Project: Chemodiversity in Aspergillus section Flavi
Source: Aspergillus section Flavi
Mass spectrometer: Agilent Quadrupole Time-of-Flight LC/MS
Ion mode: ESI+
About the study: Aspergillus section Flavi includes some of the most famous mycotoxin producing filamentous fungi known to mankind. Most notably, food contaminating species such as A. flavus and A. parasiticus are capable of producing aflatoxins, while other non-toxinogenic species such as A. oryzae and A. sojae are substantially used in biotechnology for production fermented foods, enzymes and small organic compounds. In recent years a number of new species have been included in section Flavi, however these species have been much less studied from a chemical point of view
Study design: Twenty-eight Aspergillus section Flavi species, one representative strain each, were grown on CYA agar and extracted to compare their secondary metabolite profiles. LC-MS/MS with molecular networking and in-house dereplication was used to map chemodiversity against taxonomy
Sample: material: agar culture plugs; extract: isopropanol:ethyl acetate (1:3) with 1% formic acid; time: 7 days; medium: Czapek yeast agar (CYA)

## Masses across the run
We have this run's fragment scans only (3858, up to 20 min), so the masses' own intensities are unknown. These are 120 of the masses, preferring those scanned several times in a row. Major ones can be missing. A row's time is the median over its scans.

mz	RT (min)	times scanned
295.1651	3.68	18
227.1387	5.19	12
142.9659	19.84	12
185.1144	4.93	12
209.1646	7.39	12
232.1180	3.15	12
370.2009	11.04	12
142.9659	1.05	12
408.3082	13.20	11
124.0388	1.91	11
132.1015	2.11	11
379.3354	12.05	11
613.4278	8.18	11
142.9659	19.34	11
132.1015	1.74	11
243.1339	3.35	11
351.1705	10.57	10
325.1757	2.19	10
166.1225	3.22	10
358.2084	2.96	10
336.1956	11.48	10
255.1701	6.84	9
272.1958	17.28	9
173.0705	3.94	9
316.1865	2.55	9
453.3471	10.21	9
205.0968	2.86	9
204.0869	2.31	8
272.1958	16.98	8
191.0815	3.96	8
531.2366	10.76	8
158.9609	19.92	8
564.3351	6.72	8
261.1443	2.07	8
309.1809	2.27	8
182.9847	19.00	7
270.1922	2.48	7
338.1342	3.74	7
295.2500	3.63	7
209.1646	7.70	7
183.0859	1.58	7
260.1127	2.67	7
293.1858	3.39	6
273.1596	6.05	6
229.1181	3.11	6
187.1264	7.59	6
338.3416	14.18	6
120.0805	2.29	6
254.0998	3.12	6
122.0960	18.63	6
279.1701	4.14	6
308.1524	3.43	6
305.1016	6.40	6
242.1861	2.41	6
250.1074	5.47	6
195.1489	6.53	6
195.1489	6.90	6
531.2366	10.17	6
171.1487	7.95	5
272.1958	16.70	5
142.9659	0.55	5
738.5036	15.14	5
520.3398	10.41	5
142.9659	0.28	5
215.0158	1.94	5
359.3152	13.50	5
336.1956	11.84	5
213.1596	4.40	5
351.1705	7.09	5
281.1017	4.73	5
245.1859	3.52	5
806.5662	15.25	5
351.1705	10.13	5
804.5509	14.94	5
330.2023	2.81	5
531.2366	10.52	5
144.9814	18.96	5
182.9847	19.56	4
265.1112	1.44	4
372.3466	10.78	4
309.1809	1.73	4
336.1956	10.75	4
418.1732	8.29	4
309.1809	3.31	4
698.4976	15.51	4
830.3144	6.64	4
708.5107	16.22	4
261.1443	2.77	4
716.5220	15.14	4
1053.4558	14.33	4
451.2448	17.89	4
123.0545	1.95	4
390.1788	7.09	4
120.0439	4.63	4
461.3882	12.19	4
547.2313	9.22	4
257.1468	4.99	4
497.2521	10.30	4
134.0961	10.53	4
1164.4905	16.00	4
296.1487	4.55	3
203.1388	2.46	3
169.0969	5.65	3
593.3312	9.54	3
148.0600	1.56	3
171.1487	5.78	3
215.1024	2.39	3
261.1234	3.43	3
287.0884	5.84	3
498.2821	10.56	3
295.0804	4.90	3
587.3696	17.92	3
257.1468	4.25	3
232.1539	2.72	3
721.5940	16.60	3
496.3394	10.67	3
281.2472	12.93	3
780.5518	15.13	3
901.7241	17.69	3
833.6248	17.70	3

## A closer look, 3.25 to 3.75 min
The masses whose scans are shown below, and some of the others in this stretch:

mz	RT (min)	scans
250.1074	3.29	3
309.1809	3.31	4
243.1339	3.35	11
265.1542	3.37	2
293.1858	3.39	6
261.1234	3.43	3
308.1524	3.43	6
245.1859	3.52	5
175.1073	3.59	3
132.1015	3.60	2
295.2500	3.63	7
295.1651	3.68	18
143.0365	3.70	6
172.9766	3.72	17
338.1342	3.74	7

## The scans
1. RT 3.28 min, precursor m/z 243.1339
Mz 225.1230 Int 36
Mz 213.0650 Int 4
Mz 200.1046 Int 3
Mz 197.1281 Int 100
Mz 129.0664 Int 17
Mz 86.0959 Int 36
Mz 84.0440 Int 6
C11H19N2O4+; most likely C11H18N2O4 as [M+H]+. No structure assigned. Confidence 0.82. Likely class: Carboxylic acids and derivatives.
Fragment ions: 84.0440: C4H6NO+; 86.0959: C5H12N+; 129.0664: C5H9N2O2+; 197.1281: C10H17N2O2+ (loss of CH2O2); 225.1230: C11H17N2O3+ (loss of H2O)
Candidates for C11H18N2O4 [M+H]+, with the chance of each: 3-(5-butan-2-yl-3,6-dioxopiperazin-2-yl)propanoic acid, CCC(C)C1NC(=O)C(CCC(=O)O)NC1=O 0.07; PyroglutamylIsoleucine, CCC(C)C(NC(=O)C1CCC(=O)N1)C(=O)O 0.06; Pyroglutamylleucine, CC(C)CC(NC(=O)C1CCC(=O)N1)C(=O)O 0.05; none of these 0.82

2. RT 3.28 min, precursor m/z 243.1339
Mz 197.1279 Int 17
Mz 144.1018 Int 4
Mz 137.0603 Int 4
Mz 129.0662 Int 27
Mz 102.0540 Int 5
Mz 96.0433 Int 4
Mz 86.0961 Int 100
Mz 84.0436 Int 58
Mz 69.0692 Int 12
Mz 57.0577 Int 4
C11H19N2O4+; most likely C11H18N2O4 as [M+H]+. No structure assigned. Confidence 0.81. Likely class: Carboxylic acids and derivatives.
Fragment ions: 69.0692: C5H9+; 84.0436: C4H6NO+; 86.0961: C5H12N+; 96.0433: C5H6NO+; 102.0540: C4H8NO2+; 129.0662: C5H9N2O2+; 137.0603: C8H9O2+; 144.1018: C7H14NO2+ (loss of C4H5NO2); 197.1279: C10H17N2O2+ (loss of CH2O2)
Candidates for C11H18N2O4 [M+H]+, with the chance of each: 3-(5-butan-2-yl-3,6-dioxopiperazin-2-yl)propanoic acid, CCC(C)C1NC(=O)C(CCC(=O)O)NC1=O 0.07; PyroglutamylIsoleucine, CCC(C)C(NC(=O)C1CCC(=O)N1)C(=O)O 0.06; Pyroglutamylleucine, CC(C)CC(NC(=O)C1CCC(=O)N1)C(=O)O 0.05; none of these 0.82

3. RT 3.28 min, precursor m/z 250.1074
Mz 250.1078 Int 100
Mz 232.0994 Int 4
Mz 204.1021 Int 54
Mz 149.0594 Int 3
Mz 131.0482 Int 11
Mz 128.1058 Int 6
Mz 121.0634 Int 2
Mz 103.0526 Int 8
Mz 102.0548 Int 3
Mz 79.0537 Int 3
Ion formula C13H16NO4+; adduct and structure open. Confidence 0.97. Likely class: Carboxylic acids and derivatives. Possibly formed in the source.
Fragment ions: 79.0537: C6H7+; 102.0548: C4H8NO2+; 121.0634: C8H9O+; 131.0482: C9H7O+; 149.0594: C9H9O2+; 204.1021: C12H14NO2+ (loss of CH2O2); 250.1078: C13H16NO4+ precursor

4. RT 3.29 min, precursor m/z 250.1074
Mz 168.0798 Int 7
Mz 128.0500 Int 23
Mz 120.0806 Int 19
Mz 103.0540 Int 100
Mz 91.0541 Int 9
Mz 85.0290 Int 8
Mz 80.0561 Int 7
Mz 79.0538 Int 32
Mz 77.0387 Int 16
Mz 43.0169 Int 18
Ion formula C13H16NO4+; adduct and structure open. Confidence 0.94. Likely class: Carboxylic acids and derivatives. Possibly formed in the source.
Fragment ions: 43.0169: C2H3O+; 77.0387: C6H5+; 79.0538: C6H7+; 85.0290: C4H5O2+; 91.0541: C7H7+; 103.0540: C8H7+; 120.0806: C8H10N+; 128.0500: C9H6N+; 168.0798: C12H10N+

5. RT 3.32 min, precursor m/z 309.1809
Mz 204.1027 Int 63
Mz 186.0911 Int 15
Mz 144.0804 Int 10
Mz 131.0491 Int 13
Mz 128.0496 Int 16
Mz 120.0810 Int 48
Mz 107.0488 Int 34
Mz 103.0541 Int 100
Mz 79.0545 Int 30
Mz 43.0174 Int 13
Best ion formula, uncertain: C16H25N2O4+. Confidence 0.90.
Fragment ions: 43.0174: C2H3O+; 79.0545: C6H7+; 103.0541: C8H7+; 107.0488: C7H7O+; 120.0810: C8H10N+; 128.0496: C9H6N+; 131.0491: C9H7O+; 144.0804: C10H10N+; 204.1027: C12H14NO2+
Candidates for C16H25N2O4 [M]+, with the chance of each: C[N+](C)(C)CC(O)CC(=O)NC(Cc1ccccc1)C(=O)O (in silico) 0.22; none of these 0.78

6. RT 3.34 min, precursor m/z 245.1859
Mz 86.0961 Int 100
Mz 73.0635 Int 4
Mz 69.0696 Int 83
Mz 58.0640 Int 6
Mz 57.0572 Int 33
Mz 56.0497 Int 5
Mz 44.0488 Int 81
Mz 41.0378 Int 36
C12H25N2O3+; most likely C12H24N2O3 as [M+H]+. No structure assigned. Confidence 0.99. Likely class: Carboxylic acids and derivatives.
Fragment ions: 41.0378: C3H5+; 44.0488: C2H6N+; 56.0497: C3H6N+; 58.0640: C3H8N+; 69.0696: C5H9+; 86.0961: C5H12N+

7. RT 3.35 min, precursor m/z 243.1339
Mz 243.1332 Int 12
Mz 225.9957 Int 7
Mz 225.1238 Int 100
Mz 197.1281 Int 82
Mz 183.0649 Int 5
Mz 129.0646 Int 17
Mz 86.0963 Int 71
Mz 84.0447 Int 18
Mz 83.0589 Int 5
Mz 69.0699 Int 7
C11H19N2O4+; most likely C11H18N2O4 as [M+H]+. No structure assigned. Confidence 0.82. Likely class: Carboxylic acids and derivatives.
Fragment ions: 69.0699: C5H9+; 84.0447: C4H6NO+; 86.0963: C5H12N+; 129.0646: C5H9N2O2+; 183.0649: C9H11O4+ (loss of C2H8N2); 197.1281: C10H17N2O2+ (loss of CH2O2); 225.1238: C11H17N2O3+ (loss of H2O); 243.1332: C11H19N2O4+ precursor
Candidates for C11H18N2O4 [M+H]+, with the chance of each: 3-(5-butan-2-yl-3,6-dioxopiperazin-2-yl)propanoic acid, CCC(C)C1NC(=O)C(CCC(=O)O)NC1=O 0.07; PyroglutamylIsoleucine, CCC(C)C(NC(=O)C1CCC(=O)N1)C(=O)O 0.06; Pyroglutamylleucine, CC(C)CC(NC(=O)C1CCC(=O)N1)C(=O)O 0.05; none of these 0.82

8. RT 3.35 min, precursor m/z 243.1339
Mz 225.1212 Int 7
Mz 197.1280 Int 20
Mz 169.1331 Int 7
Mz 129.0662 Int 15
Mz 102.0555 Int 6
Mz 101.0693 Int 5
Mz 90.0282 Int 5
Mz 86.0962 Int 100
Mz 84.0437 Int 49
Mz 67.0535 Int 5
C11H19N2O4+; most likely C11H18N2O4 as [M+H]+. No structure assigned. Confidence 0.81. Likely class: Carboxylic acids and derivatives.
Fragment ions: 67.0535: C5H7+; 84.0437: C4H6NO+; 86.0962: C5H12N+; 102.0555: C4H8NO2+; 129.0662: C5H9N2O2+; 169.1331: C9H17N2O+ (loss of C2H2O3); 197.1280: C10H17N2O2+ (loss of CH2O2)
Candidates for C11H18N2O4 [M+H]+, with the chance of each: 3-(5-butan-2-yl-3,6-dioxopiperazin-2-yl)propanoic acid, CCC(C)C1NC(=O)C(CCC(=O)O)NC1=O 0.07; PyroglutamylIsoleucine, CCC(C)C(NC(=O)C1CCC(=O)N1)C(=O)O 0.06; Pyroglutamylleucine, CC(C)CC(NC(=O)C1CCC(=O)N1)C(=O)O 0.05; none of these 0.82

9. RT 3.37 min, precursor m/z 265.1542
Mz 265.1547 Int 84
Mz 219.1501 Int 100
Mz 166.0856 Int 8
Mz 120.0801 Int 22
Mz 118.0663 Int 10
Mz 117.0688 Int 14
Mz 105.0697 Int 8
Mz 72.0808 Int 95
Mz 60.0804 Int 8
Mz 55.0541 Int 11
Best ion formula, uncertain: C14H21N2O3+. Confidence 0.89. Likely class: Carboxylic acids and derivatives.
Fragment ions: 55.0541: C4H7+; 60.0804: C3H10N+; 72.0808: C4H10N+; 105.0697: C8H9+; 117.0688: C9H9+; 120.0801: C8H10N+; 166.0856: C9H12NO2+ (loss of C5H9NO); 265.1547: C14H21N2O3+ precursor
Candidates for C14H21N2O3 [M]+, with the chance of each: C[N+](C)(C)CC(=O)NC(Cc1ccccc1)C(=O)O (in silico) 0.22; none of these 0.78

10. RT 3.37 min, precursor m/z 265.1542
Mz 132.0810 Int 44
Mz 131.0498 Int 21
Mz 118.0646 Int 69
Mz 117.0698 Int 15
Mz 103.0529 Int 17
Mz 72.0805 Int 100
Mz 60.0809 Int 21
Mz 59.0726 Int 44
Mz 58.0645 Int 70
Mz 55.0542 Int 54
Ion formula C14H21N2O3+; adduct and structure open. Confidence 0.95.
Fragment ions: 55.0542: C4H7+; 58.0645: C3H8N+; 60.0809: C3H10N+; 72.0805: C4H10N+; 103.0529: C8H7+; 117.0698: C9H9+; 118.0646: C8H8N+; 131.0498: C9H7O+; 132.0810: C9H10N+

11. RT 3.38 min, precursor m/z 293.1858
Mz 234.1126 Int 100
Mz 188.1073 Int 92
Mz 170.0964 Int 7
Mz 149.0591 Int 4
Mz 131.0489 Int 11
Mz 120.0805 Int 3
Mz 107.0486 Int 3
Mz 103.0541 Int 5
C16H25N2O3+; most likely C16H25N2O3 as [M]+. No structure assigned. Confidence 0.97. Likely class: Carboxylic acids and derivatives.
Fragment ions: 103.0541: C8H7+; 131.0489: C9H7O+; 188.1073: C12H14NO+; 234.1126: C13H16NO3+ (loss of C3H9N)
Candidates for C16H25N2O3 [M]+, with the chance of each: C[N+](C)(C)CCCC(=O)NC(Cc1ccccc1)C(=O)O (in silico) 0.22; none of these 0.78

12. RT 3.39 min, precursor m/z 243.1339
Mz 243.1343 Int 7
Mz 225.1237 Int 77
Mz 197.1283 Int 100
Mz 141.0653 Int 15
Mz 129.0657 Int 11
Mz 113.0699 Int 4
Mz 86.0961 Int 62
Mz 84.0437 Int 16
C11H19N2O4+; most likely C11H18N2O4 as [M+H]+. No structure assigned. Confidence 0.83. Likely class: Carboxylic acids and derivatives.
Fragment ions: 84.0437: C4H6NO+; 86.0961: C5H12N+; 129.0657: C5H9N2O2+; 141.0653: C6H9N2O2+; 197.1283: C10H17N2O2+ (loss of CH2O2); 225.1237: C11H17N2O3+ (loss of H2O); 243.1343: C11H19N2O4+ precursor
Candidates for C11H18N2O4 [M+H]+, with the chance of each: 3-(5-butan-2-yl-3,6-dioxopiperazin-2-yl)propanoic acid, CCC(C)C1NC(=O)C(CCC(=O)O)NC1=O 0.07; PyroglutamylIsoleucine, CCC(C)C(NC(=O)C1CCC(=O)N1)C(=O)O 0.06; Pyroglutamylleucine, CC(C)CC(NC(=O)C1CCC(=O)N1)C(=O)O 0.05; none of these 0.82

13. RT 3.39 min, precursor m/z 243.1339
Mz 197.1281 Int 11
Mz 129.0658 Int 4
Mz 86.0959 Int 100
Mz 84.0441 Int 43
Ion formula C11H19N2O4+; adduct and structure open. Confidence 1.00. Likely class: Carboxylic acids and derivatives.
Fragment ions: 84.0441: C4H6NO+; 86.0959: C5H12N+; 129.0658: C5H9N2O2+; 197.1281: C10H17N2O2+ (loss of CH2O2)

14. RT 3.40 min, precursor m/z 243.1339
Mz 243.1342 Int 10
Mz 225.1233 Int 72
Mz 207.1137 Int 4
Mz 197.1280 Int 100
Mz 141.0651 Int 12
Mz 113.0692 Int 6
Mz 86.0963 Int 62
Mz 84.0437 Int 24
C11H19N2O4+; most likely C11H18N2O4 as [M+H]+. No structure assigned. Confidence 0.83. Likely class: Carboxylic acids and derivatives.
Fragment ions: 84.0437: C4H6NO+; 86.0963: C5H12N+; 141.0651: C6H9N2O2+; 197.1280: C10H17N2O2+ (loss of CH2O2); 225.1233: C11H17N2O3+ (loss of H2O); 243.1342: C11H19N2O4+ precursor
Candidates for C11H18N2O4 [M+H]+, with the chance of each: 3-(5-butan-2-yl-3,6-dioxopiperazin-2-yl)propanoic acid, CCC(C)C1NC(=O)C(CCC(=O)O)NC1=O 0.07; PyroglutamylIsoleucine, CCC(C)C(NC(=O)C1CCC(=O)N1)C(=O)O 0.06; Pyroglutamylleucine, CC(C)CC(NC(=O)C1CCC(=O)N1)C(=O)O 0.05; none of these 0.82

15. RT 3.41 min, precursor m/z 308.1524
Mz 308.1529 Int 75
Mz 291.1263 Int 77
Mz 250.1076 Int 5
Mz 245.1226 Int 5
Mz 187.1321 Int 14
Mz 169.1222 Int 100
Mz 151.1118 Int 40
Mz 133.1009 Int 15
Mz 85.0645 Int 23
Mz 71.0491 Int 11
Ion formula C13H26NO5S+; adduct and structure open. Confidence 1.00. Likely class: Carboxylic acids and derivatives.
Fragment ions: 71.0491: C4H7O+; 85.0645: C5H9O+; 133.1009: C10H13+; 151.1118: C10H15O+; 169.1222: C10H17O2+; 187.1321: C10H19O3+; 291.1263: C13H23O5S+ (loss of NH3); 308.1529: C13H26NO5S+ precursor

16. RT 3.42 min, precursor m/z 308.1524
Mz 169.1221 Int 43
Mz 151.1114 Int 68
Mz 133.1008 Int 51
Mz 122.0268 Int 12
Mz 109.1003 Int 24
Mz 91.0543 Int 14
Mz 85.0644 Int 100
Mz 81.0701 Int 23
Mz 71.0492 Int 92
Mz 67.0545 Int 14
C13H26NO5S+; most likely C13H25NO5S as [M+H]+. No structure assigned. Confidence 0.96. Likely class: Carboxylic acids and derivatives.
Fragment ions: 67.0545: C5H7+; 71.0492: C4H7O+; 81.0701: C6H9+; 85.0644: C5H9O+; 91.0543: C7H7+; 109.1003: C8H13+; 122.0268: C3H8NO2S+; 133.1008: C10H13+; 151.1114: C10H15O+; 169.1221: C10H17O2+

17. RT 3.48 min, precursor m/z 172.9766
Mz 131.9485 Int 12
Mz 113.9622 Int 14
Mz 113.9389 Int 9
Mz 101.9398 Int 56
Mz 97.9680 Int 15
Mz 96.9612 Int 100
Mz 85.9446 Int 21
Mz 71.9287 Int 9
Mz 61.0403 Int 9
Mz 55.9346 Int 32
Likely inorganic or metal-containing ion. Confidence 0.80.

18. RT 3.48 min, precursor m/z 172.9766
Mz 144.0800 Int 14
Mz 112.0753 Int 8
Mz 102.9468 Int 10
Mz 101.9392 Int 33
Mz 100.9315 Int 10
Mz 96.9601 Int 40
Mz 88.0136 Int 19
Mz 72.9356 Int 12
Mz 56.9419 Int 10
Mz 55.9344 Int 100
Likely inorganic or metal-containing ion. Confidence 0.80.

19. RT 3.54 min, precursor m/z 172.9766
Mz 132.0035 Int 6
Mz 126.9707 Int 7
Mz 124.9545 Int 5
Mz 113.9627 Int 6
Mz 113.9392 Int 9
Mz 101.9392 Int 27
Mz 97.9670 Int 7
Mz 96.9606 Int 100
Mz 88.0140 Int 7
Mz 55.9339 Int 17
Likely inorganic or metal-containing ion. Confidence 0.80.

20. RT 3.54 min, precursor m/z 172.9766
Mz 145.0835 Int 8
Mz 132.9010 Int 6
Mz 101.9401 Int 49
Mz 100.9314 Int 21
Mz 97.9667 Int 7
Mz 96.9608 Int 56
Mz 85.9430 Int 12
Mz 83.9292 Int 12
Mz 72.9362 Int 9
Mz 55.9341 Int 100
Likely inorganic or metal-containing ion. Confidence 0.80.

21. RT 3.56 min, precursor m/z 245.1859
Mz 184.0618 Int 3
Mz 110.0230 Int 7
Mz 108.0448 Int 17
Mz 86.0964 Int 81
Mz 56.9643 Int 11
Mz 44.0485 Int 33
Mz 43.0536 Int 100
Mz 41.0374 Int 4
Tentatively Leucylleucine, CC(C)CC(N)C(=O)NC(CC(C)C)C(=O)O or a related isomer (C12H24N2O3, [M+H]+). Confidence 0.68. Likely class: Carboxylic acids and derivatives.
Fragment ions: 43.0536: C3H7+; 44.0485: C2H6N+; 86.0964: C5H12N+; 108.0448: C6H6NO+; 110.0230: C5H4NO2+

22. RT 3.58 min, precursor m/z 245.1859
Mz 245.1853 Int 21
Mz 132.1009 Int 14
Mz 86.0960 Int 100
C12H25N2O3+; most likely C12H24N2O3 as [M+H]+. No structure assigned. Confidence 0.99. Likely class: Carboxylic acids and derivatives.
Fragment ions: 86.0960: C5H12N+; 132.1009: C6H14NO2+; 245.1853: C12H25N2O3+ precursor
Candidates for C12H24N2O3 [M+H]+, with the chance of each: Isoleucylisoleucine, CCC(C)C(N)C(=O)NC(C(=O)O)C(C)CC 0.06; Leucylleucine, CC(C)CC(N)C(=O)NC(CC(C)C)C(=O)O 0.05; H-Leu-Ile-OH, CCC(C)C(NC(=O)C(N)CC(C)C)C(=O)O 0.05; H-Ile-Leu-OH, CCC(C)C(N)C(=O)NC(CC(C)C)C(=O)O 0.04; none of these 0.80

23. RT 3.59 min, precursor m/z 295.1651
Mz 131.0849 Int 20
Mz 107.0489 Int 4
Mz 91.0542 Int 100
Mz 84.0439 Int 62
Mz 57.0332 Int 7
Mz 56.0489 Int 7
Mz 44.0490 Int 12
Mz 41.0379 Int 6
C15H23N2O4+; most likely C15H22N2O4 as [M+H]+. No structure assigned. Confidence 0.98. Likely class: Carboxylic acids and derivatives.
Fragment ions: 41.0379: C3H5+; 44.0490: C2H6N+; 56.0489: C3H6N+; 57.0332: C3H5O+; 84.0439: C4H6NO+; 91.0542: C7H7+; 107.0489: C7H7O+; 131.0849: C10H11+

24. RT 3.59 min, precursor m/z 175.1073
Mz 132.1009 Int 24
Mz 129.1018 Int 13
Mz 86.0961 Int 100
Tentatively 2-(carbamoylamino)-3-methylpentanoic acid, CCC(C)C(NC(N)=O)C(=O)O or a related isomer (C7H14N2O3, [M+H]+). Confidence 0.51. Likely class: Carboxylic acids and derivatives.
Fragment ions: 86.0961: C5H12N+ (loss of C2H3NO3); 129.1018: C6H13N2O+ (loss of CH2O2); 132.1009: C6H14NO2+ (loss of HNCO)
Candidates for C7H14N2O3 [M+H]+, with the chance of each: 2-(carbamoylamino)-3-methylpentanoic acid, CCC(C)C(NC(N)=O)C(=O)O 0.40; CC(C)CC(NC(N)=O)C(=O)O 0.04; none of these 0.56

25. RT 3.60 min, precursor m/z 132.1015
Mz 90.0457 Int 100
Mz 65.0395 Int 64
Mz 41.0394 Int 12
Ion formula C6H14NO2+; adduct and structure open. A better scan would help confirm this. Much of the strong signal is not assigned to this ion.

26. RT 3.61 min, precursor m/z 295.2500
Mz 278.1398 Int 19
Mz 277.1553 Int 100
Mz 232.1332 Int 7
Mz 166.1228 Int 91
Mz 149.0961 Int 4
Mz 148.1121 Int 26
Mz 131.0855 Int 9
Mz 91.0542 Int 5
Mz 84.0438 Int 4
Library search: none. No formula scored well. By mass alone: 166.1228 C10H16NO+, 148.1121 C10H14N+, 91.0542 C7H7+.

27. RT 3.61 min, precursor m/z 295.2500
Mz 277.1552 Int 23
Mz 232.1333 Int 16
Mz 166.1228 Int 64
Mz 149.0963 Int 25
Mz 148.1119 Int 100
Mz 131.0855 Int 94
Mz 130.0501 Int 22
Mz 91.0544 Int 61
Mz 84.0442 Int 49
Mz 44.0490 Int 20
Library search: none. No formula scored well. By mass alone: 166.1228 C10H16NO+, 148.1119 C10H14N+, 91.0544 C7H7+, 84.0442 C4H6NO+, 44.0490 C2H6N+. Possible markers: 91.0544 (benzyl or tropylium), 84.0442 (glutamate or glutamine fragment).

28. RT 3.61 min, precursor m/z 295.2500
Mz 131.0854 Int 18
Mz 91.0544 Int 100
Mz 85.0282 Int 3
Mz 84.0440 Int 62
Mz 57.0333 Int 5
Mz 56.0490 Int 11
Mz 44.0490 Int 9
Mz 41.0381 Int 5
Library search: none. No formula scored well. By mass alone: 91.0544 C7H7+, 84.0440 C4H6NO+, 57.0333 C3H5O+, 56.0490 C3H6N+, 44.0490 C2H6N+. Possible markers: 91.0544 (benzyl or tropylium), 84.0440 (glutamate or glutamine fragment).

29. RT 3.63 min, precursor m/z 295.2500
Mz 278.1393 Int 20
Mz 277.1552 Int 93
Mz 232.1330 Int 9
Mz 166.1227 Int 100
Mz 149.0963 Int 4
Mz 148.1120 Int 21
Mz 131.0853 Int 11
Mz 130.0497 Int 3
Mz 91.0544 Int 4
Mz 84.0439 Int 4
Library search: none. No formula scored well. By mass alone: 166.1227 C10H16NO+, 148.1120 C10H14N+.

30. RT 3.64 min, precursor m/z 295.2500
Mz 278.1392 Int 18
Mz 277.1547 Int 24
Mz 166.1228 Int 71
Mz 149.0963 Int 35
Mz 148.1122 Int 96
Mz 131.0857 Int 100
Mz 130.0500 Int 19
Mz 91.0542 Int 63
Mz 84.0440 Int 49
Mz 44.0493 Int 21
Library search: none. No formula scored well. By mass alone: 166.1228 C10H16NO+, 148.1122 C10H14N+, 91.0542 C7H7+, 84.0440 C4H6NO+, 44.0493 C2H6N+. Possible markers: 91.0542 (benzyl or tropylium), 84.0440 (glutamate or glutamine fragment).

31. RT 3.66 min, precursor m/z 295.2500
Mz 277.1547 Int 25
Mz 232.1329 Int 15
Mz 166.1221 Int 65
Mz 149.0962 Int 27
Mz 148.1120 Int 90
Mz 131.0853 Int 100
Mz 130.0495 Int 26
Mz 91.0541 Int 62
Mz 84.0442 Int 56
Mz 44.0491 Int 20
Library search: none. No formula scored well. By mass alone: 148.1120 C10H14N+, 91.0541 C7H7+, 84.0442 C4H6NO+, 44.0491 C2H6N+. Possible markers: 91.0541 (benzyl or tropylium), 84.0442 (glutamate or glutamine fragment).

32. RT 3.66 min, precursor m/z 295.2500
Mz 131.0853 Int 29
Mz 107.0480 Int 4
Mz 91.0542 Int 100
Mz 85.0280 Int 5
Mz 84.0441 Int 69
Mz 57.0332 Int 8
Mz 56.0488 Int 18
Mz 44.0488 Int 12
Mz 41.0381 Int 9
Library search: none. No formula scored well. By mass alone: 91.0542 C7H7+, 84.0441 C4H6NO+, 57.0332 C3H5O+, 56.0488 C3H6N+, 44.0488 C2H6N+, 41.0381 C3H5+. Possible markers: 91.0542 (benzyl or tropylium), 84.0441 (glutamate or glutamine fragment).

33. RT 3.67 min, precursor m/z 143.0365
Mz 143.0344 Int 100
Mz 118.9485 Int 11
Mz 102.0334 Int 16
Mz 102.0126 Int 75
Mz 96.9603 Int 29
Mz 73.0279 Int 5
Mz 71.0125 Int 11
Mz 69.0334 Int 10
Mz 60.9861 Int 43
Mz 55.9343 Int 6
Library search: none. No formula scored well. By mass alone: 102.0334 C7H4N+.

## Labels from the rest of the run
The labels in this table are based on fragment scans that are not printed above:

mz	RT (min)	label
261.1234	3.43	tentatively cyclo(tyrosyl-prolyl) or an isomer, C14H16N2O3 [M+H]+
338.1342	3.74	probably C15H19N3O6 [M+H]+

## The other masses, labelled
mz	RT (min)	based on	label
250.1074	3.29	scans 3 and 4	C13H16NO4+
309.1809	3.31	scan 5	tentatively C16H25N2O4+
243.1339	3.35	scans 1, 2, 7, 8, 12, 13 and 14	probably C11H18N2O4 [M+H]+
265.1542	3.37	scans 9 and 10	tentatively C14H21N2O3+
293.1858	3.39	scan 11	probably C16H25N2O3 [M]+
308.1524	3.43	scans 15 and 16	probably C13H25NO5S [M+H]+
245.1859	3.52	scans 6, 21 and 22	tentatively Leucylleucine or an isomer, C12H24N2O3 [M+H]+
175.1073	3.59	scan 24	tentatively 2-(carbamoylamino)-3-methylpentanoic acid or an isomer, C7H14N2O3 [M+H]+
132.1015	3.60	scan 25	probably C6H14NO2+ (the spectrum may be mixed)
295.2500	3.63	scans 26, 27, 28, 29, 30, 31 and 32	unknown
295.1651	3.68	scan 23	probably C15H22N2O4 [M+H]+
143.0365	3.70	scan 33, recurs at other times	unknown (perhaps background, or a peak's tail)
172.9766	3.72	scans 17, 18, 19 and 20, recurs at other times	probably an inorganic or metal-containing ion (perhaps background, or a peak's tail)